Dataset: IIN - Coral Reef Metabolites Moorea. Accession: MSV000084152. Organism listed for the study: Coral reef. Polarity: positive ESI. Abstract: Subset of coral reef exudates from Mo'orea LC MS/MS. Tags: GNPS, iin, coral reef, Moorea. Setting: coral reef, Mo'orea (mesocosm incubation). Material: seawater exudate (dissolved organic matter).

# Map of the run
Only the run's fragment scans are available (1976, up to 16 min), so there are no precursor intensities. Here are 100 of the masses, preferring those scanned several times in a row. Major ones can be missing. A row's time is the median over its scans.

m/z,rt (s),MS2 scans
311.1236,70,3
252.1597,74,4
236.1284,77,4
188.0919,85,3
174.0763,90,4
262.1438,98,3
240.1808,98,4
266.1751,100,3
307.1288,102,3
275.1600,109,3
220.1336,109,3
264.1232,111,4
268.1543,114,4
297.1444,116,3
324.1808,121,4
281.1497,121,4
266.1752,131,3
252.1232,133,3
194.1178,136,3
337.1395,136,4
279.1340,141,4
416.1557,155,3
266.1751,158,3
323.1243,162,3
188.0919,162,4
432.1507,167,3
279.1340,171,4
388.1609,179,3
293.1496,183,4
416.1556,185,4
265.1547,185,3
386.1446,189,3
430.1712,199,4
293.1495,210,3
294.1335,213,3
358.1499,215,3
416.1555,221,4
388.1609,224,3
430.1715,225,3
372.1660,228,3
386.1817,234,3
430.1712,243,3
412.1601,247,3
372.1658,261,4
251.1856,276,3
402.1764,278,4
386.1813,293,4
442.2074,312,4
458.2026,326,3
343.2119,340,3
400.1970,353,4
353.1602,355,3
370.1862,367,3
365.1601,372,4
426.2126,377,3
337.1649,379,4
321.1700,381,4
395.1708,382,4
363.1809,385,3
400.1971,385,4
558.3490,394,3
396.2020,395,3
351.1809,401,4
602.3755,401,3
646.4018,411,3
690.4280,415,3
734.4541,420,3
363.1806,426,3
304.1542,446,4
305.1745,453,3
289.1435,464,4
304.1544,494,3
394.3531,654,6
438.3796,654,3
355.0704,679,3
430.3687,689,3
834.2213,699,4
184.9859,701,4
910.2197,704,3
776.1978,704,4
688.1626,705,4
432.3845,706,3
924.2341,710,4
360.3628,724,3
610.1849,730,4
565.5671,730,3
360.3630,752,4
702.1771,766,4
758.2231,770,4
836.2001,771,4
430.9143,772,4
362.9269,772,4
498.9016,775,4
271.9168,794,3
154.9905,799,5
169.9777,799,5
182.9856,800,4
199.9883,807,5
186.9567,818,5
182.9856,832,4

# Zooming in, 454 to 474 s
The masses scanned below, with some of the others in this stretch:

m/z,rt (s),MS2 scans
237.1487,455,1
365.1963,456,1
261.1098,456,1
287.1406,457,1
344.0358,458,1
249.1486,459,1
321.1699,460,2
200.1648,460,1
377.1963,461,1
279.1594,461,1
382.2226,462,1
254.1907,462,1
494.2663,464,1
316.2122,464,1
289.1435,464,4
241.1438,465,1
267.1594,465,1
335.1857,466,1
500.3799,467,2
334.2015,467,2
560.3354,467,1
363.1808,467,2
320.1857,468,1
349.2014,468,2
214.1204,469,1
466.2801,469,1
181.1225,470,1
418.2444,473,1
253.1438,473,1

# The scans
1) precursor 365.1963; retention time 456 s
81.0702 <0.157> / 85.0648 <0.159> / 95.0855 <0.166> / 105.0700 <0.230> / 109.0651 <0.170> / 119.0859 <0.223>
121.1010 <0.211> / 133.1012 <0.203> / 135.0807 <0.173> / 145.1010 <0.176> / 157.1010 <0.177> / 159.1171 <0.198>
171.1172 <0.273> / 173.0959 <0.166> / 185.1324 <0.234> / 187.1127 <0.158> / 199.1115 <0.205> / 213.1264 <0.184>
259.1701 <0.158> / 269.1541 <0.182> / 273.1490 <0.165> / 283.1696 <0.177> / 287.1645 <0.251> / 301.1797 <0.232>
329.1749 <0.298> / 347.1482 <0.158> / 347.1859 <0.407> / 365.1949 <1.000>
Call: Ion C20H29O6+, likely [M+H]+ of C20H28O6; structure open.
Fragment ions: m/z 365.1949 C20H29O6+ precursor | m/z 347.1859 C20H27O5+ (H2O lost) | m/z 329.1749 C20H25O4+ (2 H2O lost) | m/z 301.1797 C19H25O3+ (CH2O2 + H2O lost) | m/z 287.1645 C18H23O3+ (C2H6O3 lost) | m/z 283.1696 C19H23O2+ | m/z 273.1490 C17H21O3+ (C3H8O3 lost) | m/z 269.1541 C18H21O2+ | m/z 259.1701 C17H23O2+ (C3H6O4 lost) | m/z 199.1115 C14H15O+ (C6H14O5 lost) | m/z 187.1127 C13H15O+ (C7H14O5 lost) | m/z 185.1324 C14H17+ (C6H12O6 lost) | m/z 173.0959 C12H13O+ (C8H16O5 lost) | m/z 171.1172 C13H15+ (C7H14O6 lost) | m/z 159.1171 C12H15+ | m/z 157.1010 C12H13+ | m/z 145.1010 C11H13+ | m/z 135.0807 C9H11O+ | m/z 133.1012 C10H13+ | m/z 121.1010 C9H13+ | m/z 119.0859 C9H11+ | m/z 109.0651 C7H9O+ | m/z 105.0700 C8H9+ | m/z 95.0855 C7H11+ | m/z 85.0648 C5H9O+ | m/z 81.0702 C6H9+

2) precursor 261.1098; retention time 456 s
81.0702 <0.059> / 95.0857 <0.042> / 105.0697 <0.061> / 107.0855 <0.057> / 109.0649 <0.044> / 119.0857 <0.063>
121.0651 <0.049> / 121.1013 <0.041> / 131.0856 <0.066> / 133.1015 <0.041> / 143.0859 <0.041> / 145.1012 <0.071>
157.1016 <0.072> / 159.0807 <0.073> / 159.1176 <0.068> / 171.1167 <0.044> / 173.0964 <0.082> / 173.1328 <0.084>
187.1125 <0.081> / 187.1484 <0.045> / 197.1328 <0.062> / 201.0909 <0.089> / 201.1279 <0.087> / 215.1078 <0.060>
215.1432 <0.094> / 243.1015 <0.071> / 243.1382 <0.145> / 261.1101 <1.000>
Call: Ion formula probably C13H18NaO4+.
Fragment ions: m/z 261.1101 C13H18NaO4+ precursor | m/z 201.0909 C13H13O2+ | m/z 187.1125 C13H15O+ | m/z 173.0964 C12H13O+ | m/z 159.1176 C12H15+ (CH3NaO4 lost) | m/z 159.0807 C11H11O+ | m/z 157.1016 C12H13+ | m/z 145.1012 C11H13+ (C2H5NaO4 lost) | m/z 143.0859 C11H11+ | m/z 133.1015 C10H13+ (C3H5NaO4 lost) | m/z 131.0856 C10H11+ (C3H7NaO4 lost) | m/z 121.1013 C9H13+ (C4H5NaO4 lost) | m/z 121.0651 C8H9O+ (C5H9NaO3 lost) | m/z 119.0857 C9H11+ (C4H7NaO4 lost) | m/z 109.0649 C7H9O+ (C6H9NaO3 lost) | m/z 107.0855 C8H11+ (C5H7NaO4 lost) | m/z 105.0697 C8H9+ (C5H9NaO4 lost) | m/z 95.0857 C7H11+ (C6H7NaO4 lost) | m/z 81.0702 C6H9+ (C7H9NaO4 lost)

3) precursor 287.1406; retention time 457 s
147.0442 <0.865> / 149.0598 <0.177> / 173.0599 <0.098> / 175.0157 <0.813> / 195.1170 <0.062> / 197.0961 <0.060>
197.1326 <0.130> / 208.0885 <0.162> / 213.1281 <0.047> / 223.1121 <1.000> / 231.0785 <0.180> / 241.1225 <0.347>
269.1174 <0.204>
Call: Ion formula probably C14H24O4P+.

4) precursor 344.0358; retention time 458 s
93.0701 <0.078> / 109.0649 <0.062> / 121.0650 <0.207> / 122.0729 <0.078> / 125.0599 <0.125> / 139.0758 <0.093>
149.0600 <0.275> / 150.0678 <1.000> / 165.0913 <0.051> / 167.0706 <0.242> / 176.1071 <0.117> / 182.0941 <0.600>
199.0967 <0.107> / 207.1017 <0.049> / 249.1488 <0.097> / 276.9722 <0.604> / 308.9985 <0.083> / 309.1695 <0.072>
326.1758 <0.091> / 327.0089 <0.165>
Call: Losses from the precursor: NH3 to 327.0089. By mass alone: 125.0599 C7H9O2+, 121.0650 C8H9O+, 109.0649 C7H9O+, 93.0701 C7H9+. Formula candidates: C14H15ClNO5S+, score 0.28. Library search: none.

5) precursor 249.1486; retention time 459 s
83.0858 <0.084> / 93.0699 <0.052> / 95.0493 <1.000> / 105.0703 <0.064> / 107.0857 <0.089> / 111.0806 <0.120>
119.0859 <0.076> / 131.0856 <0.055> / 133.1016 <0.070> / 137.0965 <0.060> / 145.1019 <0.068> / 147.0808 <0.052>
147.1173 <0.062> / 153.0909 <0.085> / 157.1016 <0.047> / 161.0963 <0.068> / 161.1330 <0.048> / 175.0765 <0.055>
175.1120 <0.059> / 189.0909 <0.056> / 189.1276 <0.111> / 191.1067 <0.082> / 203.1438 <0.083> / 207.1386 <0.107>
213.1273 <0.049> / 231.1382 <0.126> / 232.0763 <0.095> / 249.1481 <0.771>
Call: The ion is C15H21O3+.
Fragment ions: m/z 249.1481 C15H21O3+ precursor | m/z 231.1382 C15H19O2+ (H2O lost) | m/z 213.1273 C15H17O+ (2 H2O lost) | m/z 207.1386 C13H19O2+ (C2H2O lost) | m/z 203.1438 C14H19O+ (CH2O2 lost) | m/z 191.1067 C12H15O2+ (C3H6O lost) | m/z 189.1276 C13H17O+ (C2H4O2 lost) | m/z 189.0909 C12H13O2+ (C3H8O lost) | m/z 175.1120 C12H15O+ (C3H6O2 lost) | m/z 175.0765 C11H11O2+ (C4H10O lost) | m/z 161.1330 C12H17+ (C3H4O3 lost) | m/z 161.0963 C11H13O+ (C4H8O2 lost) | m/z 157.1016 C12H13+ (C3H8O3 lost) | m/z 153.0909 C9H13O2+ (C6H8O lost) | m/z 147.1173 C11H15+ (C4H6O3 lost) | m/z 147.0808 C10H11O+ (C5H10O2 lost) | m/z 145.1019 C11H13+ (C4H8O3 lost) | m/z 137.0965 C9H13O+ (C6H8O2 lost) | m/z 133.1016 C10H13+ (C5H8O3 lost) | m/z 131.0856 C10H11+ (C5H10O3 lost) | m/z 119.0859 C9H11+ (C6H10O3 lost) | m/z 111.0806 C7H11O+ (C8H10O2 lost) | m/z 107.0857 C8H11+ (C7H10O3 lost) | m/z 105.0703 C8H9+ (C7H12O3 lost) | m/z 95.0493 C6H7O+ (C9H14O2 lost) | m/z 93.0699 C7H9+ (C8H12O3 lost) | m/z 83.0858 C6H11+ (C9H10O3 lost)

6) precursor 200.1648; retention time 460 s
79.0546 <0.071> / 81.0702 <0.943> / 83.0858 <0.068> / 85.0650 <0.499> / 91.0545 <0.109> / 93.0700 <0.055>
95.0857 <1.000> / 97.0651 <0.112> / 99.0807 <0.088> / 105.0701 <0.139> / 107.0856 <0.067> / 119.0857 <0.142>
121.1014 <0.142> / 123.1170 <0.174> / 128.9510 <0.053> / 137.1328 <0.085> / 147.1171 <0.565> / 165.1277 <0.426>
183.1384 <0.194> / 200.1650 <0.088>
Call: The ion is C11H22NO2+.
Fragment ions: m/z 200.1650 C11H22NO2+ precursor | m/z 183.1384 C11H19O2+ (NH3 lost) | m/z 165.1277 C11H17O+ (H2O + NH3 lost) | m/z 147.1171 C11H15+ (2 H2O + NH3 lost) | m/z 137.1328 C10H17+ (CH5NO2 lost) | m/z 123.1170 C9H15+ (C2H7NO2 lost) | m/z 121.1014 C9H13+ | m/z 119.0857 C9H11+ | m/z 107.0856 C8H11+ | m/z 105.0701 C8H9+ | m/z 99.0807 C6H11O+ (C5H11NO lost) | m/z 97.0651 C6H9O+ (C5H13NO lost) | m/z 95.0857 C7H11+ (C4H11NO2 lost) | m/z 93.0700 C7H9+ | m/z 91.0545 C7H7+ | m/z 85.0650 C5H9O+ (C6H13NO lost) | m/z 83.0858 C6H11+ (C5H11NO2 lost) | m/z 81.0702 C6H9+ (C5H13NO2 lost) | m/z 79.0546 C6H7+

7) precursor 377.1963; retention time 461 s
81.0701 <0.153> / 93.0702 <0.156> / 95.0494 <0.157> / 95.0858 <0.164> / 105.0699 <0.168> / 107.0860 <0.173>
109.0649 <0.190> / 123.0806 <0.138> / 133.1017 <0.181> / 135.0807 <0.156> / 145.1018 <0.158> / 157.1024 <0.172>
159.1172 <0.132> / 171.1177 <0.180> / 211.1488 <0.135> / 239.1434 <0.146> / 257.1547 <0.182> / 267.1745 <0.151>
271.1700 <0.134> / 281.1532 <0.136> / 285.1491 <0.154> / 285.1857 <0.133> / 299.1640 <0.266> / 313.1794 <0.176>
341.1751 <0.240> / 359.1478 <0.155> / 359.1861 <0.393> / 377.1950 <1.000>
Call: The ion is C21H29O6+.
Fragment ions: m/z 377.1950 C21H29O6+ precursor | m/z 359.1861 C21H27O5+ (H2O lost) | m/z 341.1751 C21H25O4+ (2 H2O lost) | m/z 313.1794 C20H25O3+ (CH2O2 + H2O lost) | m/z 299.1640 C19H23O3+ (C2H6O3 lost) | m/z 285.1857 C19H25O2+ (C2H4O4 lost) | m/z 285.1491 C18H21O3+ (C3H8O3 lost) | m/z 281.1532 C19H21O2+ | m/z 271.1700 C18H23O2+ (C3H6O4 lost) | m/z 267.1745 C19H23O+ (C2H6O5 lost) | m/z 257.1547 C17H21O2+ (C4H8O4 lost) | m/z 239.1434 C17H19O+ (C4H10O5 lost) | m/z 211.1488 C16H19+ (C5H10O6 lost) | m/z 171.1177 C13H15+ | m/z 159.1172 C12H15+ | m/z 145.1018 C11H13+ | m/z 135.0807 C9H11O+ | m/z 133.1017 C10H13+ | m/z 123.0806 C8H11O+ | m/z 109.0649 C7H9O+ | m/z 107.0860 C8H11+ | m/z 105.0699 C8H9+ | m/z 95.0858 C7H11+ | m/z 95.0494 C6H7O+ | m/z 93.0702 C7H9+ | m/z 81.0701 C6H9+

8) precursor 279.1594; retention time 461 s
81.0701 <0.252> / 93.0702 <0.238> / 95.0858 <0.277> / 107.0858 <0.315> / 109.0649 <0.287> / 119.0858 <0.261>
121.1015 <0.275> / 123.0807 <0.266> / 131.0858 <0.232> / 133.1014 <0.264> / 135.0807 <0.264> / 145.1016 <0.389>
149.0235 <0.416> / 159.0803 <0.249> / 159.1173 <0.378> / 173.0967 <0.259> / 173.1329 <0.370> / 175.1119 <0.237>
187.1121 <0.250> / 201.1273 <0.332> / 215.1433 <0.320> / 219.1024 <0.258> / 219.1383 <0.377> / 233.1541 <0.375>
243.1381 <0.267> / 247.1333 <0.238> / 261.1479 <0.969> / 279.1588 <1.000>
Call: Ion C16H23O4+, likely [M+H]+ of C16H22O4; structure open.
Fragment ions: m/z 279.1588 C16H23O4+ precursor | m/z 261.1479 C16H21O3+ (H2O lost) | m/z 247.1333 C15H19O3+ (CH4O lost) | m/z 243.1381 C16H19O2+ (2 H2O lost) | m/z 233.1541 C15H21O2+ (CH2O2 lost) | m/z 219.1383 C14H19O2+ (C2H4O2 lost) | m/z 219.1024 C13H15O3+ (C3H8O lost) | m/z 215.1433 C15H19O+ (CH2O2 + H2O lost) | m/z 201.1273 C14H17O+ (C2H6O3 lost) | m/z 187.1121 C13H15O+ (C3H8O3 lost) | m/z 175.1119 C12H15O+ (C4H8O3 lost) | m/z 173.1329 C13H17+ (C3H6O4 lost) | m/z 173.0967 C12H13O+ (C4H10O3 lost) | m/z 159.1173 C12H15+ (C4H8O4 lost) | m/z 159.0803 C11H11O+ (C5H12O3 lost) | m/z 149.0235 C8H5O3+ (C8H18O lost) | m/z 145.1016 C11H13+ (C5H10O4 lost) | m/z 135.0807 C9H11O+ (C7H12O3 lost) | m/z 133.1014 C10H13+ (C6H10O4 lost) | m/z 131.0858 C10H11+ (C6H12O4 lost) | m/z 123.0807 C8H11O+ (C8H12O3 lost) | m/z 121.1015 C9H13+ (C7H10O4 lost) | m/z 119.0858 C9H11+ (C7H12O4 lost) | m/z 109.0649 C7H9O+ (C9H14O3 lost) | m/z 107.0858 C8H11+ (C8H12O4 lost) | m/z 95.0858 C7H11+ (C9H12O4 lost) | m/z 93.0702 C7H9+ (C9H14O4 lost) | m/z 81.0701 C6H9+ (C10H14O4 lost)

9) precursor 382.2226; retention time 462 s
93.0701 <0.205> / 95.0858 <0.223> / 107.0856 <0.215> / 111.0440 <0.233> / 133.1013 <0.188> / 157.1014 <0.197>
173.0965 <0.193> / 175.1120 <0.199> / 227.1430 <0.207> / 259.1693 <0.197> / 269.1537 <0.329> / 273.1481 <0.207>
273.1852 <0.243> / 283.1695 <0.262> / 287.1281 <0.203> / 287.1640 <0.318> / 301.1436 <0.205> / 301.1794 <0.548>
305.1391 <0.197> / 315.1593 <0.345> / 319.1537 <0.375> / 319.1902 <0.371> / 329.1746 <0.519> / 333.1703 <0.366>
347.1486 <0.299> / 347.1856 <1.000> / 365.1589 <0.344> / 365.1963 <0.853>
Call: Ion C20H32NO6+, likely [M+NH4]+ of C20H28O6; structure open.
Fragment ions: m/z 365.1963 C20H29O6+ (NH3 lost) | m/z 347.1856 C20H27O5+ (H2O + NH3 lost) | m/z 333.1703 C19H25O5+ | m/z 329.1746 C20H25O4+ (2 H2O + NH3 lost) | m/z 319.1902 C19H27O4+ (CH5NO2 lost) | m/z 319.1537 C18H23O5+ | m/z 315.1593 C19H23O4+ | m/z 305.1391 C17H21O5+ | m/z 301.1794 C19H25O3+ | m/z 301.1436 C18H21O4+ | m/z 287.1640 C18H23O3+ | m/z 287.1281 C17H19O4+ | m/z 283.1695 C19H23O2+ | m/z 273.1852 C18H25O2+ (C2H7NO4 lost) | m/z 273.1481 C17H21O3+ | m/z 269.1537 C18H21O2+ | m/z 259.1693 C17H23O2+ (C3H9NO4 lost) | m/z 175.1120 C12H15O+ | m/z 173.0965 C12H13O+ | m/z 157.1014 C12H13+ | m/z 133.1013 C10H13+ | m/z 111.0440 C6H7O2+ | m/z 107.0856 C8H11+ | m/z 95.0858 C7H11+ | m/z 93.0701 C7H9+

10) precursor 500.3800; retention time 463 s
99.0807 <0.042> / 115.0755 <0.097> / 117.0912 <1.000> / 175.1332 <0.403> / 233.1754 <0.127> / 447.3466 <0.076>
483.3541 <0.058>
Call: [M+NH4]+ of C24H50O9, probably PPG (8), CC(O)COC(C)COC(C)COC(C)COC(C)COC(C)COC(C)COC(C)CO.
Chance of each structure for C24H50O9 [M+NH4]+: PPG (8), CC(O)COC(C)COC(C)COC(C)COC(C)COC(C)COC(C)COC(C)CO 0.76 | OCCCOCCCOCCCOCCCOCCCOCCCOCCCOCCCO 0.05 | CC(O)COC(C)COC(C)COC(C)COCC(C)OCC(C)OCC(C)OCC(C)O 0.04 | not listed 0.15
Fragment ions: m/z 483.3541 C24H51O9+ (NH3 lost) | m/z 233.1754 C12H25O4+ | m/z 175.1332 C9H19O3+ | m/z 117.0912 C6H13O2+ | m/z 115.0755 C6H11O2+ | m/z 99.0807 C6H11O+

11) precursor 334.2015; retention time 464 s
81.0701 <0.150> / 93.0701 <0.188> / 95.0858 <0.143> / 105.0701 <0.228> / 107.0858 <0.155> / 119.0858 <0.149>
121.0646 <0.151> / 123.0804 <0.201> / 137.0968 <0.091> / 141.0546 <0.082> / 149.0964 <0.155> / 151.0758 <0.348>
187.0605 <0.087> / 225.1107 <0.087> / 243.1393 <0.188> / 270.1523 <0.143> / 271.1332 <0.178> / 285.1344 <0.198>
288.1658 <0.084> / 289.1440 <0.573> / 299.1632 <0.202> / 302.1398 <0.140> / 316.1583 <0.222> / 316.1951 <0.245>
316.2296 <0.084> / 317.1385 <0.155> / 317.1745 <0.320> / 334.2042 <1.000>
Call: Losses from the precursor: NH3 to 317.1745, H2O + NH3 to 299.1632, C2H7N to 289.1440, C3H9NO2 to 243.1393. Formula candidates: C19H28NO4+, score 0.82. If right, neutral C19H24O4, [M+NH4]+. Under C19H28NO4+: peaks explained: 317.1745 C19H25O4+, 299.1632 C19H23O3+, 289.1440 C17H21O4+, 271.1332 C17H19O3+, 243.1393 C16H19O2+, 151.0758 C9H11O2+, 149.0964 C10H13O+, 141.0546 C7H9O3+, 137.0968 C9H13O+, 123.0804 C8H11O+, 121.0646 C8H9O+, 119.0858 C9H11+, 107.0858 C8H11+, 105.0701 C8H9+, 95.0858 C7H11+, 93.0701 C7H9+, 81.0701 C6H9+. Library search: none.

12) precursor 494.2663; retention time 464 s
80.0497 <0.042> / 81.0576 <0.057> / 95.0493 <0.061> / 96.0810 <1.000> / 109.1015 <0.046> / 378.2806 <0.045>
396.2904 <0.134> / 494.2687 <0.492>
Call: Losses from the precursor: H3PO4 to 396.2904. By mass alone: 96.0810 C6H10N+, 95.0493 C6H7O+. Formula: undetermined. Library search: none.

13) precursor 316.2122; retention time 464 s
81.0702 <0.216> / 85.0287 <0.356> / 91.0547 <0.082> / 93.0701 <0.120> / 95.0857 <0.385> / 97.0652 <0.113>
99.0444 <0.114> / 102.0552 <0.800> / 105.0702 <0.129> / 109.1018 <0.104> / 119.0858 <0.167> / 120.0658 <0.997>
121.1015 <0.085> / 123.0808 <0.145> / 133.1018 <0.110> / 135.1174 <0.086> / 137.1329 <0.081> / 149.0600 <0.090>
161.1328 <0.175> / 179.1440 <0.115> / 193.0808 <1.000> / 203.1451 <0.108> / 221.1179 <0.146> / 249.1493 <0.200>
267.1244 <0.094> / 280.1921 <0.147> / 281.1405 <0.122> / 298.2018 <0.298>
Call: Ion C16H30NO5+, likely [M+H]+ of C16H29NO5; structure open. Class: Carboxylic acids and derivatives.
Fragment ions: m/z 298.2018 C16H28NO4+ (H2O lost) | m/z 280.1921 C16H26NO3+ (2 H2O lost) | m/z 249.1493 C15H21O3+ | m/z 221.1179 C13H17O3+ | m/z 179.1440 C12H19O+ (C4H11NO4 lost) | m/z 161.1328 C12H17+ | m/z 149.0600 C9H9O2+ | m/z 137.1329 C10H17+ (C6H13NO5 lost) | m/z 135.1174 C10H15+ (C6H15NO5 lost) | m/z 133.1018 C10H13+ | m/z 123.0808 C8H11O+ (C8H19NO4 lost) | m/z 121.1015 C9H13+ (C7H17NO5 lost) | m/z 120.0658 C4H10NO3+ (C12H20O2 lost) | m/z 119.0858 C9H11+ | m/z 109.1018 C8H13+ | m/z 105.0702 C8H9+ | m/z 102.0552 C4H8NO2+ | m/z 99.0444 C5H7O2+ | m/z 97.0652 C6H9O+ | m/z 95.0857 C7H11+ | m/z 93.0701 C7H9+ | m/z 91.0547 C7H7+ | m/z 85.0287 C4H5O2+ | m/z 81.0702 C6H9+

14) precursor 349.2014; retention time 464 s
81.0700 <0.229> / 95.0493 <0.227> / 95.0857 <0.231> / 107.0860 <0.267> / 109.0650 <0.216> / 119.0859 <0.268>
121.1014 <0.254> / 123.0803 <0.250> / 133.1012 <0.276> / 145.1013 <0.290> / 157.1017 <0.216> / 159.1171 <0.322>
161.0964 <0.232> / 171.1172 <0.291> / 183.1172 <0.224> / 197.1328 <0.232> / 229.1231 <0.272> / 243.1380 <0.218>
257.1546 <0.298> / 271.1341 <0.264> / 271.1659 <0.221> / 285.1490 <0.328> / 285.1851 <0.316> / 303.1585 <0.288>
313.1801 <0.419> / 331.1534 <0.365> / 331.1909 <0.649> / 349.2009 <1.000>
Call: Ion C20H29O5+, likely [M+H]+ of C20H28O5; structure open.
Fragment ions: m/z 349.2009 C20H29O5+ precursor | m/z 331.1909 C20H27O4+ (H2O lost) | m/z 313.1801 C20H25O3+ (2 H2O lost) | m/z 303.1585 C18H23O4+ (C2H6O lost) | m/z 285.1851 C19H25O2+ (CH2O2 + H2O lost) | m/z 285.1490 C18H21O3+ | m/z 271.1341 C17H19O3+ | m/z 257.1546 C17H21O2+ (C3H8O3 lost) | m/z 243.1380 C16H19O2+ (C4H10O3 lost) | m/z 229.1231 C15H17O2+ (C5H12O3 lost) | m/z 197.1328 C15H17+ (C5H12O5 lost) | m/z 183.1172 C14H15+ (C6H14O5 lost) | m/z 171.1172 C13H15+ (C7H14O5 lost) | m/z 161.0964 C11H13O+ (C9H16O4 lost) | m/z 159.1171 C12H15+ (C8H14O5 lost) | m/z 157.1017 C12H13+ (C8H16O5 lost) | m/z 145.1013 C11H13+ | m/z 133.1012 C10H13+ | m/z 123.0803 C8H11O+ | m/z 121.1014 C9H13+ | m/z 119.0859 C9H11+ | m/z 109.0650 C7H9O+ | m/z 107.0860 C8H11+ | m/z 95.0857 C7H11+ | m/z 95.0493 C6H7O+ | m/z 81.0700 C6H9+

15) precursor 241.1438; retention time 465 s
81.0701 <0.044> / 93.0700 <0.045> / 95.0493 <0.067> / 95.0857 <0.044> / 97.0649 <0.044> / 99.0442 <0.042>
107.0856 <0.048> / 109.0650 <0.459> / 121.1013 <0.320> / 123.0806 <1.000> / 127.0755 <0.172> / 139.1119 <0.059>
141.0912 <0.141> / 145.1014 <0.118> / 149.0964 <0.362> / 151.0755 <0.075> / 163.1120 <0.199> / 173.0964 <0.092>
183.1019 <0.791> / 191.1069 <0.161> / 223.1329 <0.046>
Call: The ion is C13H21O4+.
Fragment ions: m/z 223.1329 C13H19O3+ (H2O lost) | m/z 191.1069 C12H15O2+ | m/z 183.1019 C10H15O3+ (C3H6O lost) | m/z 173.0964 C12H13O+ | m/z 163.1120 C11H15O+ (C2H6O3 lost) | m/z 151.0755 C9H11O2+ (C4H10O2 lost) | m/z 149.0964 C10H13O+ (C3H8O3 lost) | m/z 145.1014 C11H13+ | m/z 141.0912 C8H13O2+ (C5H8O2 lost) | m/z 139.1119 C9H15O+ (C4H6O3 lost) | m/z 127.0755 C7H11O2+ (C6H10O2 lost) | m/z 123.0806 C8H11O+ (C5H10O3 lost) | m/z 121.1013 C9H13+ (C4H8O4 lost) | m/z 109.0650 C7H9O+ (C6H12O3 lost) | m/z 107.0856 C8H11+ (C5H10O4 lost) | m/z 99.0442 C5H7O2+ (C8H14O2 lost) | m/z 97.0649 C6H9O+ (C7H12O3 lost) | m/z 95.0857 C7H11+ (C6H10O4 lost) | m/z 95.0493 C6H7O+ (C7H14O3 lost) | m/z 93.0700 C7H9+ (C6H12O4 lost) | m/z 81.0701 C6H9+ (C7H12O4 lost)

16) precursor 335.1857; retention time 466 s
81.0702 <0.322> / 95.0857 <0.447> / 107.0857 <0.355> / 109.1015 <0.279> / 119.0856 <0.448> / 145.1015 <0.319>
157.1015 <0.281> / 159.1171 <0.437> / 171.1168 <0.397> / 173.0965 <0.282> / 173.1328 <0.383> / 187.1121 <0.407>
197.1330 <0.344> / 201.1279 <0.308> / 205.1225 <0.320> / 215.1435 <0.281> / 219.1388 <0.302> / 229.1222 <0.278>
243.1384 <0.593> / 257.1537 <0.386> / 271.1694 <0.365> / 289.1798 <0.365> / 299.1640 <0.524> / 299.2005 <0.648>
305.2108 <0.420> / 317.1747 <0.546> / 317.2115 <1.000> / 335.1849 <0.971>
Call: The ion is C19H27O5+.
Fragment ions: m/z 335.1849 C19H27O5+ precursor | m/z 317.1747 C19H25O4+ (H2O lost) | m/z 299.1640 C19H23O3+ (2 H2O lost) | m/z 289.1798 C18H25O3+ (CH2O2 lost) | m/z 271.1694 C18H23O2+ (CH2O2 + H2O lost) | m/z 257.1537 C17H21O2+ (C2H6O3 lost) | m/z 243.1384 C16H19O2+ (C3H8O3 lost) | m/z 229.1222 C15H17O2+ (C4H10O3 lost) | m/z 219.1388 C14H19O2+ (C5H8O3 lost) | m/z 215.1435 C15H19O+ (C4H8O4 lost) | m/z 205.1225 C13H17O2+ (C6H10O3 lost) | m/z 201.1279 C14H17O+ (C5H10O4 lost) | m/z 197.1330 C15H17+ (C4H10O5 lost) | m/z 187.1121 C13H15O+ (C6H12O4 lost) | m/z 173.1328 C13H17+ (C6H10O5 lost) | m/z 173.0965 C12H13O+ (C7H14O4 lost) | m/z 171.1168 C13H15+ (C6H12O5 lost) | m/z 159.1171 C12H15+ (C7H12O5 lost) | m/z 157.1015 C12H13+ (C7H14O5 lost) | m/z 145.1015 C11H13+ (C8H14O5 lost) | m/z 119.0856 C9H11+ | m/z 109.1015 C8H13+ | m/z 107.0857 C8H11+ | m/z 95.0857 C7H11+ | m/z 81.0702 C6H9+

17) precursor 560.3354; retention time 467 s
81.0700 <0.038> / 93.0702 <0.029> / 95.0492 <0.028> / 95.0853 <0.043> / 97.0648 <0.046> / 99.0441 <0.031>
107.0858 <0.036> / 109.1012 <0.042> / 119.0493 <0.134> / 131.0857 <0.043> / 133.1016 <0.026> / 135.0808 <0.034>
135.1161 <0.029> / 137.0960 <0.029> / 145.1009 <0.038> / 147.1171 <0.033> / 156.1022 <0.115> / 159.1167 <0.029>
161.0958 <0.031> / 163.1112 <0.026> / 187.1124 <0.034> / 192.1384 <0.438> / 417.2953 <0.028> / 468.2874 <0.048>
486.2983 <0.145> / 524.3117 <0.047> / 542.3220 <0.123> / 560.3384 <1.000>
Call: By mass alone: 159.1167 C12H15+, 156.1022 C8H14NO2+, 147.1171 C11H15+, 145.1009 C11H13+, 135.0808 C9H11O+, 133.1016 C10H13+, 131.0857 C10H11+, 109.1012 C8H13+, 107.0858 C8H11+, 99.0441 C5H7O2+, 97.0648 C6H9O+, 95.0853 C7H11+, 95.0492 C6H7O+, 93.0702 C7H9+, 81.0700 C6H9+. Formula candidates: C30H46N3O7+, score 0.50. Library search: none.

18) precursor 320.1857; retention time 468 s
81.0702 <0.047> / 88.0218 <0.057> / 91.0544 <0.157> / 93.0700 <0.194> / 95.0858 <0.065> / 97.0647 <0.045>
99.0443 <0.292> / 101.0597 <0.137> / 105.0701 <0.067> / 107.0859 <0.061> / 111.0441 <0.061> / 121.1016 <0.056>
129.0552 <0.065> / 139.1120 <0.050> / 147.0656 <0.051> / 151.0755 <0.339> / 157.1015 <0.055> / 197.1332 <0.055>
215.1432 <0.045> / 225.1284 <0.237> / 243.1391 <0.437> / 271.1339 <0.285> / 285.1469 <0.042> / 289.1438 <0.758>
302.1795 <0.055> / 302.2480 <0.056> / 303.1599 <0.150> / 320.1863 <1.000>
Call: The ion is C18H26NO4+.
Fragment ions: m/z 320.1863 C18H26NO4+ precursor | m/z 303.1599 C18H23O4+ (NH3 lost) | m/z 289.1438 C17H21O4+ (CH5N lost) | m/z 271.1339 C17H19O3+ | m/z 243.1391 C16H19O2+ (C2H7NO2 lost) | m/z 225.1284 C16H17O+ | m/z 215.1432 C15H19O+ (C3H7NO3 lost) | m/z 197.1332 C15H17+ (C3H9NO4 lost) | m/z 157.1015 C12H13+ (C6H13NO4 lost) | m/z 151.0755 C9H11O2+ (C9H15NO2 lost) | m/z 147.0656 C6H11O4+ (C12H15N lost) | m/z 139.1120 C9H15O+ (C9H11NO3 lost) | m/z 129.0552 C6H9O3+ (C12H17NO lost) | m/z 121.1016 C9H13+ (C9H13NO4 lost) | m/z 111.0441 C6H7O2+ | m/z 107.0859 C8H11+ | m/z 105.0701 C8H9+ | m/z 101.0597 C5H9O2+ | m/z 99.0443 C5H7O2+ | m/z 97.0647 C6H9O+ | m/z 95.0858 C7H11+ | m/z 93.0700 C7H9+ | m/z 91.0544 C7H7+ | m/z 81.0702 C6H9+

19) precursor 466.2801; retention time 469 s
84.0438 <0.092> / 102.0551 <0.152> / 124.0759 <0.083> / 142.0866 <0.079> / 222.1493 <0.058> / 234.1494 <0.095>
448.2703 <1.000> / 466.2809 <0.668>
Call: Ion C25H40NO7+, likely [M+H]+ of C25H39NO7; structure open.
Fragment ions: m/z 466.2809 C25H40NO7+ precursor | m/z 448.2703 C25H38NO6+ (H2O lost) | m/z 234.1494 C14H20NO2+ | m/z 222.1493 C13H20NO2+ | m/z 142.0866 C7H12NO2+ | m/z 124.0759 C7H10NO+ | m/z 102.0551 C4H8NO2+ | m/z 84.0438 C4H6NO+

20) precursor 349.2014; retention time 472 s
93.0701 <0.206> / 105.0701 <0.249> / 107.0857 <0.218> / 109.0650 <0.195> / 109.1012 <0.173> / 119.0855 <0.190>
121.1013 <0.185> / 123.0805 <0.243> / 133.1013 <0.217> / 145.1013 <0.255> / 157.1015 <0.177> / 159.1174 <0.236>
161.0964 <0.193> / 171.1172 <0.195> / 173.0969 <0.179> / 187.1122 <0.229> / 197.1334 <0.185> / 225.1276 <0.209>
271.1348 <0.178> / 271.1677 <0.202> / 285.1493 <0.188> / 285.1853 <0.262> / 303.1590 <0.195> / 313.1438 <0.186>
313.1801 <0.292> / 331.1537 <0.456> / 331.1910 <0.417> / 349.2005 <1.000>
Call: Ion C20H29O5+, likely [M+H]+ of C20H28O5; structure open.
Fragment ions: m/z 349.2005 C20H29O5+ precursor | m/z 331.1910 C20H27O4+ (H2O lost) | m/z 313.1801 C20H25O3+ (2 H2O lost) | m/z 303.1590 C18H23O4+ (C2H6O lost) | m/z 285.1853 C19H25O2+ (CH2O2 + H2O lost) | m/z 285.1493 C18H21O3+ | m/z 197.1334 C15H17+ (C5H12O5 lost) | m/z 187.1122 C13H15O+ (C7H14O4 lost) | m/z 173.0969 C12H13O+ (C8H16O4 lost) | m/z 171.1172 C13H15+ (C7H14O5 lost) | m/z 161.0964 C11H13O+ (C9H16O4 lost) | m/z 159.1174 C12H15+ (C8H14O5 lost) | m/z 157.1015 C12H13+ (C8H16O5 lost) | m/z 145.1013 C11H13+ | m/z 133.1013 C10H13+ | m/z 123.0805 C8H11O+ | m/z 121.1013 C9H13+ | m/z 119.0855 C9H11+ | m/z 109.1012 C8H13+ | m/z 109.0650 C7H9O+ | m/z 107.0857 C8H11+ | m/z 105.0701 C8H9+ | m/z 93.0701 C7H9+

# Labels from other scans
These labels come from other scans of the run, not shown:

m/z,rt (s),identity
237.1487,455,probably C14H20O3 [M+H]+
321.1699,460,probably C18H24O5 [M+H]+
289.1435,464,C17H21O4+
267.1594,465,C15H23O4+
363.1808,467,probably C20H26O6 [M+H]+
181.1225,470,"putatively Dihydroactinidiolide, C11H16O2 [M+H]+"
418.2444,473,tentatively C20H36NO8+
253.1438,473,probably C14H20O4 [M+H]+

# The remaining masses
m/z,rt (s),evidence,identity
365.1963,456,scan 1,probably C20H28O6 [M+H]+
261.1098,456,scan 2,tentatively C13H18NaO4+
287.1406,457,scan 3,tentatively C14H24O4P+
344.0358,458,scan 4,no label
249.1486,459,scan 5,C15H21O3+
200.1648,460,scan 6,C11H22NO2+
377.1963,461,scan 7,C21H29O6+
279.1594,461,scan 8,probably C16H22O4 [M+H]+
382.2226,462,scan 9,probably C20H28O6 [M+NH4]+
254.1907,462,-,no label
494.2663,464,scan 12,no label
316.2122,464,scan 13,probably C16H29NO5 [M+H]+
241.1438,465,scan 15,C13H21O4+
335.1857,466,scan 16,C19H27O5+
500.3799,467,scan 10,"likely PPG (8), C24H50O9 [M+NH4]+, usually a lab contaminant"
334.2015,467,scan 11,no label
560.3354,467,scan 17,no label
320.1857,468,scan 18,C18H26NO4+
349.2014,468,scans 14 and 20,probably C20H28O5 [M+H]+
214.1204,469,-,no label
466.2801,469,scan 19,probably C25H39NO7 [M+H]+